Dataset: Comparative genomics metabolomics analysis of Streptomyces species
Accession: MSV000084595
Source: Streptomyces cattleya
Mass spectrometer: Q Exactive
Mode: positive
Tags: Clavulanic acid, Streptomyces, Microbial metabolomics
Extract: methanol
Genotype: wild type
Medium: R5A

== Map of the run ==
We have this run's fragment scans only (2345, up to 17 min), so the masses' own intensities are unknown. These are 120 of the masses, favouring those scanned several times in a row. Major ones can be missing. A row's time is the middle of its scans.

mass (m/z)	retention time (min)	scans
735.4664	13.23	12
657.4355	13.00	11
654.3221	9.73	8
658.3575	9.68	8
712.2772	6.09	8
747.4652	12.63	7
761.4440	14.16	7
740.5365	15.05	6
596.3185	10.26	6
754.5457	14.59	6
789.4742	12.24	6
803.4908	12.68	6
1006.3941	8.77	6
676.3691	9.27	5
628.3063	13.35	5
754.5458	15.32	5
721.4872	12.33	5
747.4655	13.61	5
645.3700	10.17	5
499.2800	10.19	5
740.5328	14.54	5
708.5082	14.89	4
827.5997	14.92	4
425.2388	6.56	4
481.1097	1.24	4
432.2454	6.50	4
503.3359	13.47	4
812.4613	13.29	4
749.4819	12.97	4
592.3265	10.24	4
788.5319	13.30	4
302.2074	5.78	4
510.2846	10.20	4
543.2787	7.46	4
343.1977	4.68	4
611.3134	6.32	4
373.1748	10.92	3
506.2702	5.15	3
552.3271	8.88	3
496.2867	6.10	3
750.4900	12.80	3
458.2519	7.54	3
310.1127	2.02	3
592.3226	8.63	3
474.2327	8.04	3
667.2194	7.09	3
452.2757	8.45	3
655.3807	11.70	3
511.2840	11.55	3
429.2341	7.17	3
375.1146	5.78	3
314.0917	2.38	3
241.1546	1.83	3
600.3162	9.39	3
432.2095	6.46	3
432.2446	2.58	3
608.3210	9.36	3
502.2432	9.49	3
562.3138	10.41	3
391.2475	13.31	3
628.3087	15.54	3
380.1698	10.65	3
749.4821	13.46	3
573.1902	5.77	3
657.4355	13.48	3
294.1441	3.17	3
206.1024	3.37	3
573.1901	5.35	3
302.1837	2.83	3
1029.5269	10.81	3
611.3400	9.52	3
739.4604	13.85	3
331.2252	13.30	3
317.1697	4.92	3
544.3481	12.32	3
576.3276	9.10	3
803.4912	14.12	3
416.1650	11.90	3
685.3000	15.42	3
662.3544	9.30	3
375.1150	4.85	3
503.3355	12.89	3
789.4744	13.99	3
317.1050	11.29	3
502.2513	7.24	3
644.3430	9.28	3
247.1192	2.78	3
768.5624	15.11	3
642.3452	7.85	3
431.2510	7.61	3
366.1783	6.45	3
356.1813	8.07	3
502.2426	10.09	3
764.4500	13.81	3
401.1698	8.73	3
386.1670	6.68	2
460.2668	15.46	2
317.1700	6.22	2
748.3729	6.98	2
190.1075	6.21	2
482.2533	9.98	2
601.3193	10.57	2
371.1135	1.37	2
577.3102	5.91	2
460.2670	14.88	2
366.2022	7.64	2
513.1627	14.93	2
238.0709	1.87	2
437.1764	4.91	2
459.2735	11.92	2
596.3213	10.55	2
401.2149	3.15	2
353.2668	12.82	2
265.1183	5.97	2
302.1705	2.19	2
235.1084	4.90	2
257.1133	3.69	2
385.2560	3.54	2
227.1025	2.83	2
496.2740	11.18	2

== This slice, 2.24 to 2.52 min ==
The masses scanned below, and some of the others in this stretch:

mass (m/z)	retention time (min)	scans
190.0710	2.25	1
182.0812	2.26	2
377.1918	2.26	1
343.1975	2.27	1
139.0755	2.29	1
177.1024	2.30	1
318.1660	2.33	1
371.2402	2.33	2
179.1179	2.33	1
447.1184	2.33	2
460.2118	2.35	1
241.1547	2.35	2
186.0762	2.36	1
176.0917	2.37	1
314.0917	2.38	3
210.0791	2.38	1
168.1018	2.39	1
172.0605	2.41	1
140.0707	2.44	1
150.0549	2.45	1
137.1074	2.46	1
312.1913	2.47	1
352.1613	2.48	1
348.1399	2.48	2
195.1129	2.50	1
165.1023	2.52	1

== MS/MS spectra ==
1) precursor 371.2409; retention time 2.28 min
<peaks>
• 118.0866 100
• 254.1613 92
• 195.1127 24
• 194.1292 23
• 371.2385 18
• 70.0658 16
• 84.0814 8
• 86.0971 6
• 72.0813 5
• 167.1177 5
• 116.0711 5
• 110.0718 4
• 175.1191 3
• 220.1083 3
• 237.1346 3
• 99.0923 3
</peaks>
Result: Likely formula C16H30N6O4 ([M+H]+, ion C16H31N6O4+). This scan alone may not settle the call. Estimated probability 0.85.
Fragment ions:
m/z 70.0658 C4H8N+
m/z 72.0813 C4H10N+
m/z 84.0814 C5H10N+
m/z 86.0971 C5H12N+
m/z 110.0718 C5H8N3+
m/z 116.0711 C5H10NO2+
m/z 118.0866 C5H12NO2+
m/z 167.1177 C9H15N2O+
m/z 194.1292 C10H16N3O+
m/z 195.1127 C10H15N2O2+
m/z 254.1613 C11H20N5O2+
m/z 371.2385 precursor

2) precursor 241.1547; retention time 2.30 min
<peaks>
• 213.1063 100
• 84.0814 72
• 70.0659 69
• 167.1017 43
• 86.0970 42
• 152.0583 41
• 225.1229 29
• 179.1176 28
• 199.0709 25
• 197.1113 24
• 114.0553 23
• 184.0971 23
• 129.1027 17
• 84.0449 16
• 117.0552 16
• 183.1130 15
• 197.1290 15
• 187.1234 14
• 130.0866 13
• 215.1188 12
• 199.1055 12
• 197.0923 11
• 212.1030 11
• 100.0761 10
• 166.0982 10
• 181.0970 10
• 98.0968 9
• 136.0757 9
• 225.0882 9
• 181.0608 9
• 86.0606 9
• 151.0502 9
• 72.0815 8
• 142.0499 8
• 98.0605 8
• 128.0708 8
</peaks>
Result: Best ion formula, uncertain: C12H21N2O3+. Estimated probability 0.58.
Fragment ions:
m/z 70.0659 C4H8N+
m/z 72.0815 C4H10N+
m/z 84.0449 C4H6NO+
m/z 84.0814 C5H10N+
m/z 86.0606 C4H8NO+
m/z 86.0970 C5H12N+
m/z 98.0605 C5H8NO+
m/z 98.0968 C6H12N+
m/z 100.0761 C5H10NO+
m/z 114.0553 C5H8NO2+
m/z 117.0552 C5H9O3+
m/z 128.0708 C6H10NO2+
m/z 129.1027 C6H13N2O+
m/z 130.0866 C6H12NO2+
m/z 136.0757 C8H10NO+
m/z 142.0499 C6H8NO3+ (C6H13N lost)
m/z 152.0583 C7H8N2O2+•
m/z 179.1176 C10H15N2O+ (C2H6O2 lost)
m/z 181.0970 C9H13N2O2+ (C3H8O lost)
m/z 183.1130 C9H15N2O2+ (C3H6O lost)
m/z 184.0971 C9H14NO3+ (C3H7N lost)
m/z 187.1234 C12H15N2+ (3 H2O lost)
m/z 197.0923 C9H13N2O3+ (C3H8 lost)
m/z 197.1290 C10H17N2O2+ (C2H4O lost)
m/z 225.1229 C11H17N2O3+ (CH4 lost)

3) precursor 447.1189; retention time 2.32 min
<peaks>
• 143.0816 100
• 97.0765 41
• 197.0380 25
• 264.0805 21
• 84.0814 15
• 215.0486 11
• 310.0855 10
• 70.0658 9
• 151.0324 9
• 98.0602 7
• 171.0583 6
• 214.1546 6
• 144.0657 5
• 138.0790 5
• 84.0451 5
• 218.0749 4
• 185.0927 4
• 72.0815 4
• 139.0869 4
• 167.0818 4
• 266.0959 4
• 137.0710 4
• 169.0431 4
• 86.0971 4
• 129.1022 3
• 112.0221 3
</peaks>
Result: [M+H]+ of C16H22N4O9S; best candidate, uncertain: Cephamycin C, COC1(NC(=O)CCCC(N)C(=O)O)C(=O)N2C(C(=O)O)=C(COC(N)=O)CSC21. Estimated probability 0.68.
Fragment ions:
m/z 70.0658 C4H8N+
m/z 72.0815 C4H10N+
m/z 84.0451 C4H6NO+
m/z 84.0814 C5H10N+
m/z 97.0765 C5H9N2+
m/z 98.0602 C5H8NO+
m/z 139.0869 C7H11N2O+
m/z 143.0816 C6H11N2O2+
m/z 144.0657 C6H10NO3+
m/z 151.0324 C7H7N2S+
m/z 167.0818 C8H11N2O2+
m/z 171.0583 C7H11N2OS+
m/z 185.0927 C8H13N2O3+
m/z 214.1546 C10H20N3O2+
m/z 218.0749 C11H12N3S+
m/z 264.0805 C12H14N3O2S+
m/z 310.0855 C13H16N3O4S+
Structure candidates for C16H22N4O9S [M+H]+, most likely first:
Cephamycin C, COC1(NC(=O)CCCC(N)C(=O)O)C(=O)N2C(C(=O)O)=C(COC(N)=O)CSC21 0.68
other 0.32

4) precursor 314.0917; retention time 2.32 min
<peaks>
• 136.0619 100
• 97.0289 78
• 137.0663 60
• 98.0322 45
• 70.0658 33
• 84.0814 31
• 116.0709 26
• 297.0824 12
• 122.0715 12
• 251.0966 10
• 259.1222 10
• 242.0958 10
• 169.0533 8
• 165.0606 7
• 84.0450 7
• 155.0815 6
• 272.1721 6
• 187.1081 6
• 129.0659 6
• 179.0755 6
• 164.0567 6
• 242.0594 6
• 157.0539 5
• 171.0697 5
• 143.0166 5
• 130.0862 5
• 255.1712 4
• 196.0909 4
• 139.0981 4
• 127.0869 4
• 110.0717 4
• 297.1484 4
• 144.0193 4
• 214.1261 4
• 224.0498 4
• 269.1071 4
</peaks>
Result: Tentatively 5'-Deoxy-5'-(methylsulfinyl)adenosine, C[S+]([O-])CC1OC(n2cnc3c(N)ncnc32)C(O)C1O or a related isomer (C11H15N5O4S, [M+H]+). Estimated probability 0.68. Likely class: 5'-deoxyribonucleosides.
Fragment ions:
m/z 70.0658 C4H8N+
m/z 84.0450 C4H6NO+
m/z 84.0814 C5H10N+
m/z 97.0289 C5H5O2+
m/z 116.0709 C5H10NO2+
m/z 122.0715 C6H8N3+
m/z 129.0659 C5H9N2O2+
m/z 130.0862 C6H12NO2+
m/z 136.0619 C5H6N5+
m/z 139.0981 C6H11N4+
m/z 143.0166 C6H7O2S+
m/z 155.0815 C7H11N2O2+
m/z 157.0539 C5H9N4S+
m/z 164.0567 C6H6N5O+
m/z 169.0533 C5H13O4S+
m/z 171.0697 C6H11N4S+
m/z 187.1081 C8H15N2O3+
m/z 196.0909 C9H14N3S+
m/z 242.0594 C9H12N3O3S+ (C2H4N2O lost)
m/z 242.0958 C10H16N3O2S+ (CN2O2 lost)
Structure candidates for C11H15N5O4S [M+H]+, most likely first:
5'-Deoxy-5'-(methylsulfinyl)adenosine, C[S+]([O-])CC1OC(n2cnc3c(N)ncnc32)C(O)C1O 0.34
other 0.66

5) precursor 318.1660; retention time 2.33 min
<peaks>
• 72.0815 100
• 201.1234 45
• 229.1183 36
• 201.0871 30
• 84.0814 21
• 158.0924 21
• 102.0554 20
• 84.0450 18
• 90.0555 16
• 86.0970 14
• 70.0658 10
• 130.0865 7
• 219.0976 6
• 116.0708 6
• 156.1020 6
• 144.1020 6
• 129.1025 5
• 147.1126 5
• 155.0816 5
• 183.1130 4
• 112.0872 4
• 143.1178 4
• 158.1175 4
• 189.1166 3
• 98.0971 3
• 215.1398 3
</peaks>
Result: Likely formula C13H23N3O6 ([M+H]+, ion C13H24N3O6+). Estimated probability 0.95.
Fragment ions:
m/z 70.0658 C4H8N+
m/z 72.0815 C4H10N+
m/z 84.0450 C4H6NO+
m/z 84.0814 C5H10N+
m/z 86.0970 C5H12N+
m/z 90.0555 C3H8NO2+
m/z 102.0554 C4H8NO2+
m/z 112.0872 C5H10N3+
m/z 116.0708 C5H10NO2+
m/z 129.1025 C6H13N2O+
m/z 130.0865 C6H12NO2+
m/z 143.1178 C7H15N2O+
m/z 144.1020 C7H14NO2+
m/z 147.1126 C6H15N2O2+
m/z 155.0816 C7H11N2O2+
m/z 156.1020 C8H14NO2+
m/z 158.0924 C6H12N3O2+
m/z 183.1130 C9H15N2O2+
m/z 201.0871 C8H13N2O4+
m/z 201.1234 C9H17N2O3+
m/z 219.0976 C8H15N2O5+ (C5H9NO lost)
m/z 229.1183 C10H17N2O4+ (C3H7NO2 lost)

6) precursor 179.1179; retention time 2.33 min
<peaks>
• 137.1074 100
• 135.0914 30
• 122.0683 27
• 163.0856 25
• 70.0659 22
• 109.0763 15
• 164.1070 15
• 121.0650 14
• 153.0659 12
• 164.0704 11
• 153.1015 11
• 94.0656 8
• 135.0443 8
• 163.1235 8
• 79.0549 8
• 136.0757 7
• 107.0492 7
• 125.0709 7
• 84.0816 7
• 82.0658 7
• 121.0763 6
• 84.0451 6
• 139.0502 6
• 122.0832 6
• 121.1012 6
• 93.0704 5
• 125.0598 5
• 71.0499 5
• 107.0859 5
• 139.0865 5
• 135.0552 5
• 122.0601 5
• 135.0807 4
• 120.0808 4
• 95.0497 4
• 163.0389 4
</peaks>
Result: Best ion formula, uncertain: C10H15N2O+. Estimated probability 0.82.
Fragment ions:
m/z 70.0659 C4H8N+
m/z 71.0499 C4H7O+
m/z 79.0549 C6H7+
m/z 82.0658 C5H8N+ (C5H7NO lost)
m/z 84.0451 C4H6NO+ (C6H9N lost)
m/z 84.0816 C5H10N+ (C5H5NO lost)
m/z 93.0704 C7H9+ (C3H6N2O lost)
m/z 94.0656 C6H8N+ (C4H7NO lost)
m/z 95.0497 C6H7O+ (C4H8N2 lost)
m/z 107.0492 C7H7O+ (C3H8N2 lost)
m/z 107.0859 C8H11+ (C2H4N2O lost)
m/z 109.0763 C6H9N2+ (C4H6O lost)
m/z 120.0808 C8H10N+ (C2H5NO lost)
m/z 121.0650 C8H9O+ (C2H6N2 lost)
m/z 121.0763 C7H9N2+ (C3H6O lost)
m/z 121.1012 C9H13+ (CH2N2O lost)
m/z 122.0601 C7H8NO+ (C3H7N lost)
m/z 125.0709 C6H9N2O+ (C4H6 lost)
m/z 135.0552 C7H7N2O+ (C3H8 lost)
m/z 135.0807 C9H11O+ (CH4N2 lost)
m/z 135.0914 C8H11N2+ (C2H4O lost)
m/z 136.0757 C8H10NO+ (C2H5N lost)
m/z 137.1074 C8H13N2+ (C2H2O lost)
m/z 139.0865 C7H11N2O+ (C3H4 lost)

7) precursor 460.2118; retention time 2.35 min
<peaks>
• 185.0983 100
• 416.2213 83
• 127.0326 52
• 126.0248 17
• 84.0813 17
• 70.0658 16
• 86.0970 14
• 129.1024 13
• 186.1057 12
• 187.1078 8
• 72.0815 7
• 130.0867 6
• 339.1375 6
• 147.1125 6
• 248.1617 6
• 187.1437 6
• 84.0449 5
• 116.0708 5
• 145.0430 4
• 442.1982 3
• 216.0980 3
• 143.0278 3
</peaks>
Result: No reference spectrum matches. Formula candidates: C20H34N3O7S+ 0.13. Small ions: 130.0867 C6H12NO2+, 129.1024 C6H13N2O+, 86.0970 C5H12N+, 84.0813 C5H10N+.

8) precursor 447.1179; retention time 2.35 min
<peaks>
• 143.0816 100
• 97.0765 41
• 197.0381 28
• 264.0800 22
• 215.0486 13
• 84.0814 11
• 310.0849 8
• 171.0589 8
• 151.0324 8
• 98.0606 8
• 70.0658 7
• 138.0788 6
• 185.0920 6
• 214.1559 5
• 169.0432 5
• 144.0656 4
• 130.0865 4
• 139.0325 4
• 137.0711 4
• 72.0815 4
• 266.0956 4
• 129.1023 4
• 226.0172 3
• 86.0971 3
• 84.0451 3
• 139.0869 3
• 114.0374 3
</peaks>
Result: [M+H]+ of C16H22N4O9S; best candidate, uncertain: Cephamycin C, COC1(NC(=O)CCCC(N)C(=O)O)C(=O)N2C(C(=O)O)=C(COC(N)=O)CSC21. Estimated probability 0.68.
Fragment ions:
m/z 70.0658 C4H8N+
m/z 84.0814 C5H10N+
m/z 97.0765 C5H9N2+
m/z 98.0606 C5H8NO+
m/z 143.0816 C6H11N2O2+
m/z 144.0656 C6H10NO3+
m/z 151.0324 C7H7N2S+
m/z 169.0432 C7H9N2OS+
m/z 171.0589 C7H11N2OS+
m/z 185.0920 C8H13N2O3+
m/z 214.1559 C10H20N3O2+
m/z 264.0800 C12H14N3O2S+
Structure candidates for C16H22N4O9S [M+H]+, most likely first:
Cephamycin C, COC1(NC(=O)CCCC(N)C(=O)O)C(=O)N2C(C(=O)O)=C(COC(N)=O)CSC21 0.68
other 0.32

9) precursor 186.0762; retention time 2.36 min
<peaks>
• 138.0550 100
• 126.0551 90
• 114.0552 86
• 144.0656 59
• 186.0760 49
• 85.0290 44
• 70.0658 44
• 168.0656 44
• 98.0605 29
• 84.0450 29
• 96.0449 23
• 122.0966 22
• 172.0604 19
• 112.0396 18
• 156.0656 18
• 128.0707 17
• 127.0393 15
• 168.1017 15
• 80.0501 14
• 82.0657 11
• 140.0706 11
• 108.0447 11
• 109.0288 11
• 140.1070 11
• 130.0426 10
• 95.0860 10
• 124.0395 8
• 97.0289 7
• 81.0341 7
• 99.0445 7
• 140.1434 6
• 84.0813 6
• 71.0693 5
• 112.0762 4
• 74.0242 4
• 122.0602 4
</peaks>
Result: Composition C8H12NO4+; not identified further. Estimated probability 1.00.
Fragment ions:
m/z 70.0658 C4H8N+
m/z 74.0242 C2H4NO2+
m/z 80.0501 C5H6N+
m/z 81.0341 C5H5O+
m/z 82.0657 C5H8N+
m/z 84.0450 C4H6NO+
m/z 84.0813 C5H10N+
m/z 85.0290 C4H5O2+
m/z 95.0860 C7H11+ (CHNO4 lost)
m/z 96.0449 C5H6NO+ (C3H6O3 lost)
m/z 97.0289 C5H5O2+ (C3H7NO2 lost)
m/z 98.0605 C5H8NO+ (C3H4O3 lost)
m/z 99.0445 C5H7O2+ (C3H5NO2 lost)
m/z 108.0447 C6H6NO+ (C2H6O3 lost)
m/z 109.0288 C6H5O2+ (C2H7NO2 lost)
m/z 112.0396 C5H6NO2+ (C3H6O2 lost)
m/z 112.0762 C6H10NO+ (C2H2O3 lost)
m/z 114.0552 C5H8NO2+ (C3H4O2 lost)
m/z 122.0602 C7H8NO+ (CH2O2 + H2O lost)
m/z 124.0395 C6H6NO2+ (C2H6O2 lost)
m/z 126.0551 C6H8NO2+ (C2H4O2 lost)
m/z 127.0393 C6H7O3+ (C2H5NO lost)
m/z 128.0707 C6H10NO2+ (C2H2O2 lost)
m/z 138.0550 C7H8NO2+ (CH4O2 lost)
m/z 140.0706 C7H10NO2+ (CH2O2 lost)
m/z 144.0656 C6H10NO3+ (C2H2O lost)
m/z 156.0656 C7H10NO3+ (CH2O lost)
m/z 168.0656 C8H10NO3+ (H2O lost)
m/z 172.0604 C7H10NO4+ (CH2 lost)
m/z 186.0760 precursor

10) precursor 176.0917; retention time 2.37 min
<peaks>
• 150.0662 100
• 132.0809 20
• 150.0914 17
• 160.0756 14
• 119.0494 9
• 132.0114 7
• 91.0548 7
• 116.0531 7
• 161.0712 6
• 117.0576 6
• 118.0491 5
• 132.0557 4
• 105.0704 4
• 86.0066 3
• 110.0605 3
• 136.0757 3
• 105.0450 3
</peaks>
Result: Composition C7H14NO4+; not identified further. This scan alone may not settle the call. Some main peaks are unassigned, so the spectrum may be mixed.

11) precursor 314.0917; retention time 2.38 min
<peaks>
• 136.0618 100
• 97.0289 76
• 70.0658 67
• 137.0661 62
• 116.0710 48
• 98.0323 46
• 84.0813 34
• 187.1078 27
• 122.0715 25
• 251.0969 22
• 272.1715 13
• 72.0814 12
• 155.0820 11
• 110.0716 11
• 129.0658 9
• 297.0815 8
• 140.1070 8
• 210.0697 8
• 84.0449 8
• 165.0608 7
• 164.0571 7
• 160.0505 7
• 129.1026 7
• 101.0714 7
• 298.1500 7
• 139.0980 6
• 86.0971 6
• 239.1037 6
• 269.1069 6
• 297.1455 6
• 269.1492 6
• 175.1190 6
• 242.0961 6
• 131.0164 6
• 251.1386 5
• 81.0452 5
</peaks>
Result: [M+H]+ of C11H15N5O4S; best candidate, uncertain: 5'-Deoxy-5'-(methylsulfinyl)adenosine, C[S+]([O-])CC1OC(n2cnc3c(N)ncnc32)C(O)C1O. Estimated probability 0.66. Likely class: 5'-deoxyribonucleosides. This scan alone may not settle the call.
Fragment ions:
m/z 70.0658 C4H8N+
m/z 72.0814 C4H10N+
m/z 81.0452 C4H5N2+
m/z 84.0449 C4H6NO+
m/z 84.0813 C5H10N+
m/z 86.0971 C5H12N+
m/z 97.0289 C5H5O2+
m/z 101.0714 C4H9N2O+
m/z 110.0716 C5H8N3+
m/z 116.0710 C5H10NO2+
m/z 122.0715 C6H8N3+
m/z 129.0658 C5H9N2O2+
m/z 129.1026 C6H13N2O+
m/z 131.0164 C5H7O2S+
m/z 136.0618 C5H6N5+
m/z 139.0980 C6H11N4+
m/z 140.1070 C8H14NO+
m/z 155.0820 C7H11N2O2+
m/z 160.0505 C8H6N3O+
m/z 164.0571 C6H6N5O+
m/z 187.1078 C8H15N2O3+
m/z 210.0697 C9H12N3OS+
m/z 242.0961 C10H16N3O2S+ (CN2O2 lost)
Structure candidates for C11H15N5O4S [M+H]+, most likely first:
5'-Deoxy-5'-(methylsulfinyl)adenosine, C[S+]([O-])CC1OC(n2cnc3c(N)ncnc32)C(O)C1O 0.66
other 0.34

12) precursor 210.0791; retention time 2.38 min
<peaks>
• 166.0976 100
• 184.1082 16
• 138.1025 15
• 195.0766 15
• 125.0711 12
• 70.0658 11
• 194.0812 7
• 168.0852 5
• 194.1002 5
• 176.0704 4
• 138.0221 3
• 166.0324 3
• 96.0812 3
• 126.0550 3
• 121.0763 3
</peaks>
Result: Best ion formula, uncertain: C7H16NO4S+. This scan alone may not settle the call. Some main peaks are unassigned, so the spectrum may be mixed.

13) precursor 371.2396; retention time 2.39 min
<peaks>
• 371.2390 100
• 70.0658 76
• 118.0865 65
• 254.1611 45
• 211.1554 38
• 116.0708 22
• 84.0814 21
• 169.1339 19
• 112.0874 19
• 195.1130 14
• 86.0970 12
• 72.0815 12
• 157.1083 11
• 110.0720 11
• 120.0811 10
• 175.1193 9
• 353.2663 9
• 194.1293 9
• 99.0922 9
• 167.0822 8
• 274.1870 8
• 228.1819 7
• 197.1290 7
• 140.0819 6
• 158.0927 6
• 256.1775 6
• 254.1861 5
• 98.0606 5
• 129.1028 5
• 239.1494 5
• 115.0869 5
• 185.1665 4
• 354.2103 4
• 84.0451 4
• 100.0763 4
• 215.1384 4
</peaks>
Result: Likely formula C16H30N6O4 ([M+H]+, ion C16H31N6O4+). Estimated probability 0.97. Likely class: Carboxylic acids and derivatives.
Fragment ions:
m/z 70.0658 C4H8N+
m/z 72.0815 C4H10N+
m/z 84.0451 C4H6NO+
m/z 84.0814 C5H10N+
m/z 86.0970 C5H12N+
m/z 98.0606 C5H8NO+
m/z 99.0922 C5H11N2+
m/z 100.0763 C5H10NO+
m/z 110.0720 C5H8N3+
m/z 112.0874 C5H10N3+
m/z 115.0869 C5H11N2O+
m/z 116.0708 C5H10NO2+
m/z 118.0865 C5H12NO2+
m/z 120.0811 C8H10N+
m/z 129.1028 C6H13N2O+
m/z 140.0819 C6H10N3O+
m/z 157.1083 C6H13N4O+
m/z 158.0927 C6H12N3O2+
m/z 167.0822 C8H11N2O2+
m/z 169.1339 C9H17N2O+
m/z 175.1193 C6H15N4O2+
m/z 194.1293 C10H16N3O+
m/z 195.1130 C10H15N2O2+
m/z 197.1290 C10H17N2O2+
m/z 211.1554 C10H19N4O+
m/z 228.1819 C10H22N5O+
m/z 254.1611 C11H20N5O2+
m/z 254.1861 C13H24N3O2+
m/z 256.1775 C11H22N5O2+
m/z 274.1870 C11H24N5O3+ (C5H7NO lost)
m/z 371.2390 precursor
Structure candidates for C16H30N6O4 [M+H]+, most likely first:
Arg-Val-Pro, CC(C)C(NC(=O)C(N)CCCN=C(N)N)C(=O)N1CCCC1C(=O)O 0.55
other 0.45

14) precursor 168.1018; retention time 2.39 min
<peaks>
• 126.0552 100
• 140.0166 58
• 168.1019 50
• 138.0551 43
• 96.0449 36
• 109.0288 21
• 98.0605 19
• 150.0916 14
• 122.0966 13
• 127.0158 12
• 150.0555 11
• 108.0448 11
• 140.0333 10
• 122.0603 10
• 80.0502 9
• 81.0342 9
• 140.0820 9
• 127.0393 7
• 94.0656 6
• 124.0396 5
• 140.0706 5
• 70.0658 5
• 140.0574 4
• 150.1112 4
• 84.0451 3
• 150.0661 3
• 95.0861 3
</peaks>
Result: Composition C9H14NO2+; not identified further. Estimated probability 0.99.
Fragment ions:
m/z 70.0658 C4H8N+ (C5H6O2 lost)
m/z 80.0502 C5H6N+ (C4H8O2 lost)
m/z 81.0342 C5H5O+ (C4H9NO lost)
m/z 94.0656 C6H8N+ (C3H6O2 lost)
m/z 96.0449 C5H6NO+ (C4H8O lost)
m/z 98.0605 C5H8NO+ (C4H6O lost)
m/z 108.0448 C6H6NO+ (C3H8O lost)
m/z 109.0288 C6H5O2+ (C3H9N lost)
m/z 122.0603 C7H8NO+ (C2H6O lost)
m/z 122.0966 C8H12N+ (CH2O2 lost)
m/z 124.0396 C6H6NO2+ (C3H8 lost)
m/z 126.0552 C6H8NO2+ (C3H6 lost)
m/z 138.0551 C7H8NO2+ (C2H6 lost)
m/z 140.0706 C7H10NO2+ (C2H4 lost)
m/z 150.0916 C9H12NO+ (H2O lost)
m/z 168.1019 precursor

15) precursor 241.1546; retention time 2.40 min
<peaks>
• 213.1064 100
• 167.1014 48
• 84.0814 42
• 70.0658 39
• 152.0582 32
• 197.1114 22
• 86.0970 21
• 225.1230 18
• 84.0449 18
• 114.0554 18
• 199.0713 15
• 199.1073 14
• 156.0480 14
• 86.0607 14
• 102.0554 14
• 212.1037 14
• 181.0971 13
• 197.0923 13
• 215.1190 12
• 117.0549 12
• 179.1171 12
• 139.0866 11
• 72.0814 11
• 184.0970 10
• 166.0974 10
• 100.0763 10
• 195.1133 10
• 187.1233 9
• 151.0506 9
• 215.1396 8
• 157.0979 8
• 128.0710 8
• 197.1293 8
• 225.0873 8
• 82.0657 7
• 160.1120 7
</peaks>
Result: Best ion formula, uncertain: C12H21N2O3+. This scan alone may not settle the call. Estimated probability 0.88.
Fragment ions:
m/z 70.0658 C4H8N+
m/z 72.0814 C4H10N+
m/z 82.0657 C5H8N+
m/z 84.0449 C4H6NO+
m/z 84.0814 C5H10N+
m/z 86.0607 C4H8NO+
m/z 86.0970 C5H12N+
m/z 100.0763 C5H10NO+
m/z 102.0554 C4H8NO2+
m/z 114.0554 C5H8NO2+
m/z 117.0549 C5H9O3+
m/z 128.0710 C6H10NO2+
m/z 139.0866 C7H11N2O+
m/z 152.0582 C7H8N2O2+•
m/z 157.0979 C7H13N2O2+ (C5H8O lost)
m/z 160.1120 C11H14N+
m/z 181.0971 C9H13N2O2+ (C3H8O lost)
m/z 184.0970 C9H14NO3+ (C3H7N lost)
m/z 187.1233 C12H15N2+ (3 H2O lost)
m/z 195.1133 C10H15N2O2+ (C2H6O lost)
m/z 197.0923 C9H13N2O3+ (C3H8 lost)
m/z 197.1293 C10H17N2O2+ (C2H4O lost)
m/z 199.1073 C9H15N2O3+ (C3H6 lost)
m/z 215.1396 C10H19N2O3+ (C2H2 lost)
m/z 225.1230 C11H17N2O3+ (CH4 lost)

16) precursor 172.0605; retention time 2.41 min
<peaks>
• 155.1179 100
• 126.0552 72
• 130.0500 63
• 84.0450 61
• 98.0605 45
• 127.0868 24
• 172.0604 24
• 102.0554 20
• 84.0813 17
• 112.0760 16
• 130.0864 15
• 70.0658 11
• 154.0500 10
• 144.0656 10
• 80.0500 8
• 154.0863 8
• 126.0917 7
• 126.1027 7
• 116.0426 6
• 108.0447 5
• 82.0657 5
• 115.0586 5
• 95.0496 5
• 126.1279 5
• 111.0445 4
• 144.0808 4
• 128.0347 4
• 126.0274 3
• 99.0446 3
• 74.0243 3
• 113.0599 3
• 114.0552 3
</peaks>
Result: Likely formula C7H9NO4 ([M+H]+, ion C7H10NO4+). Estimated probability 0.84.
Fragment ions:
m/z 70.0658 C4H8N+
m/z 80.0500 C5H6N+ (C2H4O4 lost)
m/z 82.0657 C5H8N+ (C2H2O4 lost)
m/z 84.0450 C4H6NO+ (C3H4O3 lost)
m/z 84.0813 C5H10N+ (C2O4 lost)
m/z 95.0496 C6H7O+ (CH3NO3 lost)
m/z 98.0605 C5H8NO+ (C2H2O3 lost)
m/z 102.0554 C4H8NO2+ (C3H2O2 lost)
m/z 108.0447 C6H6NO+ (CH2O2 + H2O lost)
m/z 111.0445 C6H7O2+ (CH3NO2 lost)
m/z 126.0552 C6H8NO2+ (CH2O2 lost)
m/z 130.0500 C5H8NO3+ (C2H2O lost)
m/z 144.0656 C6H10NO3+ (CO lost)
m/z 154.0500 C7H8NO3+ (H2O lost)
m/z 172.0604 precursor

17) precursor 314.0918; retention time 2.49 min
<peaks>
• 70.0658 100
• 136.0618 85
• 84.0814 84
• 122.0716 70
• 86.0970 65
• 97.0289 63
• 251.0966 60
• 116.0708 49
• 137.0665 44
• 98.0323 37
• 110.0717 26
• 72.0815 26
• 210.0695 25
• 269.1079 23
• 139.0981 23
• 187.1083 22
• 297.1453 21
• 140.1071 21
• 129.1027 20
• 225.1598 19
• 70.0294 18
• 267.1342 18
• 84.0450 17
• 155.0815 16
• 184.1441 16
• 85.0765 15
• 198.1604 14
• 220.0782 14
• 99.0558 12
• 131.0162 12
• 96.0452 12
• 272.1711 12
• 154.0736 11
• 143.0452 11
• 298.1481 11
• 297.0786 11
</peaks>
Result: Tentatively 5'-Deoxy-5'-(methylsulfinyl)adenosine, C[S+]([O-])CC1OC(n2cnc3c(N)ncnc32)C(O)C1O or a related isomer (C11H15N5O4S, [M+H]+). Estimated probability 0.67. Likely class: 5'-deoxyribonucleosides. This scan alone may not settle the call.
Fragment ions:
m/z 70.0294 C3H4NO+
m/z 70.0658 C4H8N+
m/z 72.0815 C4H10N+
m/z 84.0450 C4H6NO+
m/z 84.0814 C5H10N+
m/z 85.0765 C4H9N2+
m/z 86.0970 C5H12N+
m/z 96.0452 C5H6NO+
m/z 97.0289 C5H5O2+
m/z 99.0558 C4H7N2O+
m/z 110.0717 C5H8N3+
m/z 116.0708 C5H10NO2+
m/z 122.0716 C6H8N3+
m/z 129.1027 C6H13N2O+
m/z 131.0162 C5H7O2S+
m/z 136.0618 C5H6N5+
m/z 139.0981 C6H11N4+
m/z 140.1071 C8H14NO+
m/z 143.0452 C5H7N2O3+
m/z 155.0815 C7H11N2O2+
m/z 187.1083 C8H15N2O3+
m/z 210.0695 C9H12N3OS+
m/z 220.0782 C10H12N4S+•
Structure candidates for C11H15N5O4S [M+H]+, most likely first:
5'-Deoxy-5'-(methylsulfinyl)adenosine, C[S+]([O-])CC1OC(n2cnc3c(N)ncnc32)C(O)C1O 0.29
other 0.71

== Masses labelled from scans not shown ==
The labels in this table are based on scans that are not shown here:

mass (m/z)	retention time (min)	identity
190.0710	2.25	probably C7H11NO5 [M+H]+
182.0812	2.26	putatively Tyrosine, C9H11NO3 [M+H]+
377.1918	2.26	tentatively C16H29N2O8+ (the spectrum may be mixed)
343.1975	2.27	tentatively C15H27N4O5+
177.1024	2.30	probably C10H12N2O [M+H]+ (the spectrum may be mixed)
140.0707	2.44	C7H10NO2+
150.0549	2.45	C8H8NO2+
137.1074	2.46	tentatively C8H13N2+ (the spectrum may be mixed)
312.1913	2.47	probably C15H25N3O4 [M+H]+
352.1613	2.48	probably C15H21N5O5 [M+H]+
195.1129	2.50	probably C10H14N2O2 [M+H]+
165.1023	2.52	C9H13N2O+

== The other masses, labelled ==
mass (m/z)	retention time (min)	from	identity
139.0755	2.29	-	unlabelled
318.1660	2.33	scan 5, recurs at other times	probably C13H23N3O6 [M+H]+ (perhaps background, or a peak's tail)
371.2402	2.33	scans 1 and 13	probably C16H30N6O4 [M+H]+
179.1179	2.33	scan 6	tentatively C10H15N2O+
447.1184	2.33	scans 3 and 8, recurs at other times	tentatively Cephamycin C, C16H22N4O9S [M+H]+ (perhaps background, or a peak's tail)
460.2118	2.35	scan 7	unlabelled
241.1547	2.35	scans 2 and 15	tentatively C12H21N2O3+
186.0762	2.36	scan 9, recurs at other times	C8H12NO4+ (perhaps background, or a peak's tail)
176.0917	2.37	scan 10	probably C7H14NO4+ (the spectrum may be mixed)
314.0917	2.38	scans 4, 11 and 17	tentatively 5'-Deoxy-5'-(methylsulfinyl)adenosine or an isomer, C11H15N5O4S [M+H]+
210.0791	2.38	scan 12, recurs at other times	tentatively C7H16NO4S+ (the spectrum may be mixed) (perhaps background, or a peak's tail)
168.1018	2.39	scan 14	C9H14NO2+
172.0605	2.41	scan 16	probably C7H9NO4 [M+H]+
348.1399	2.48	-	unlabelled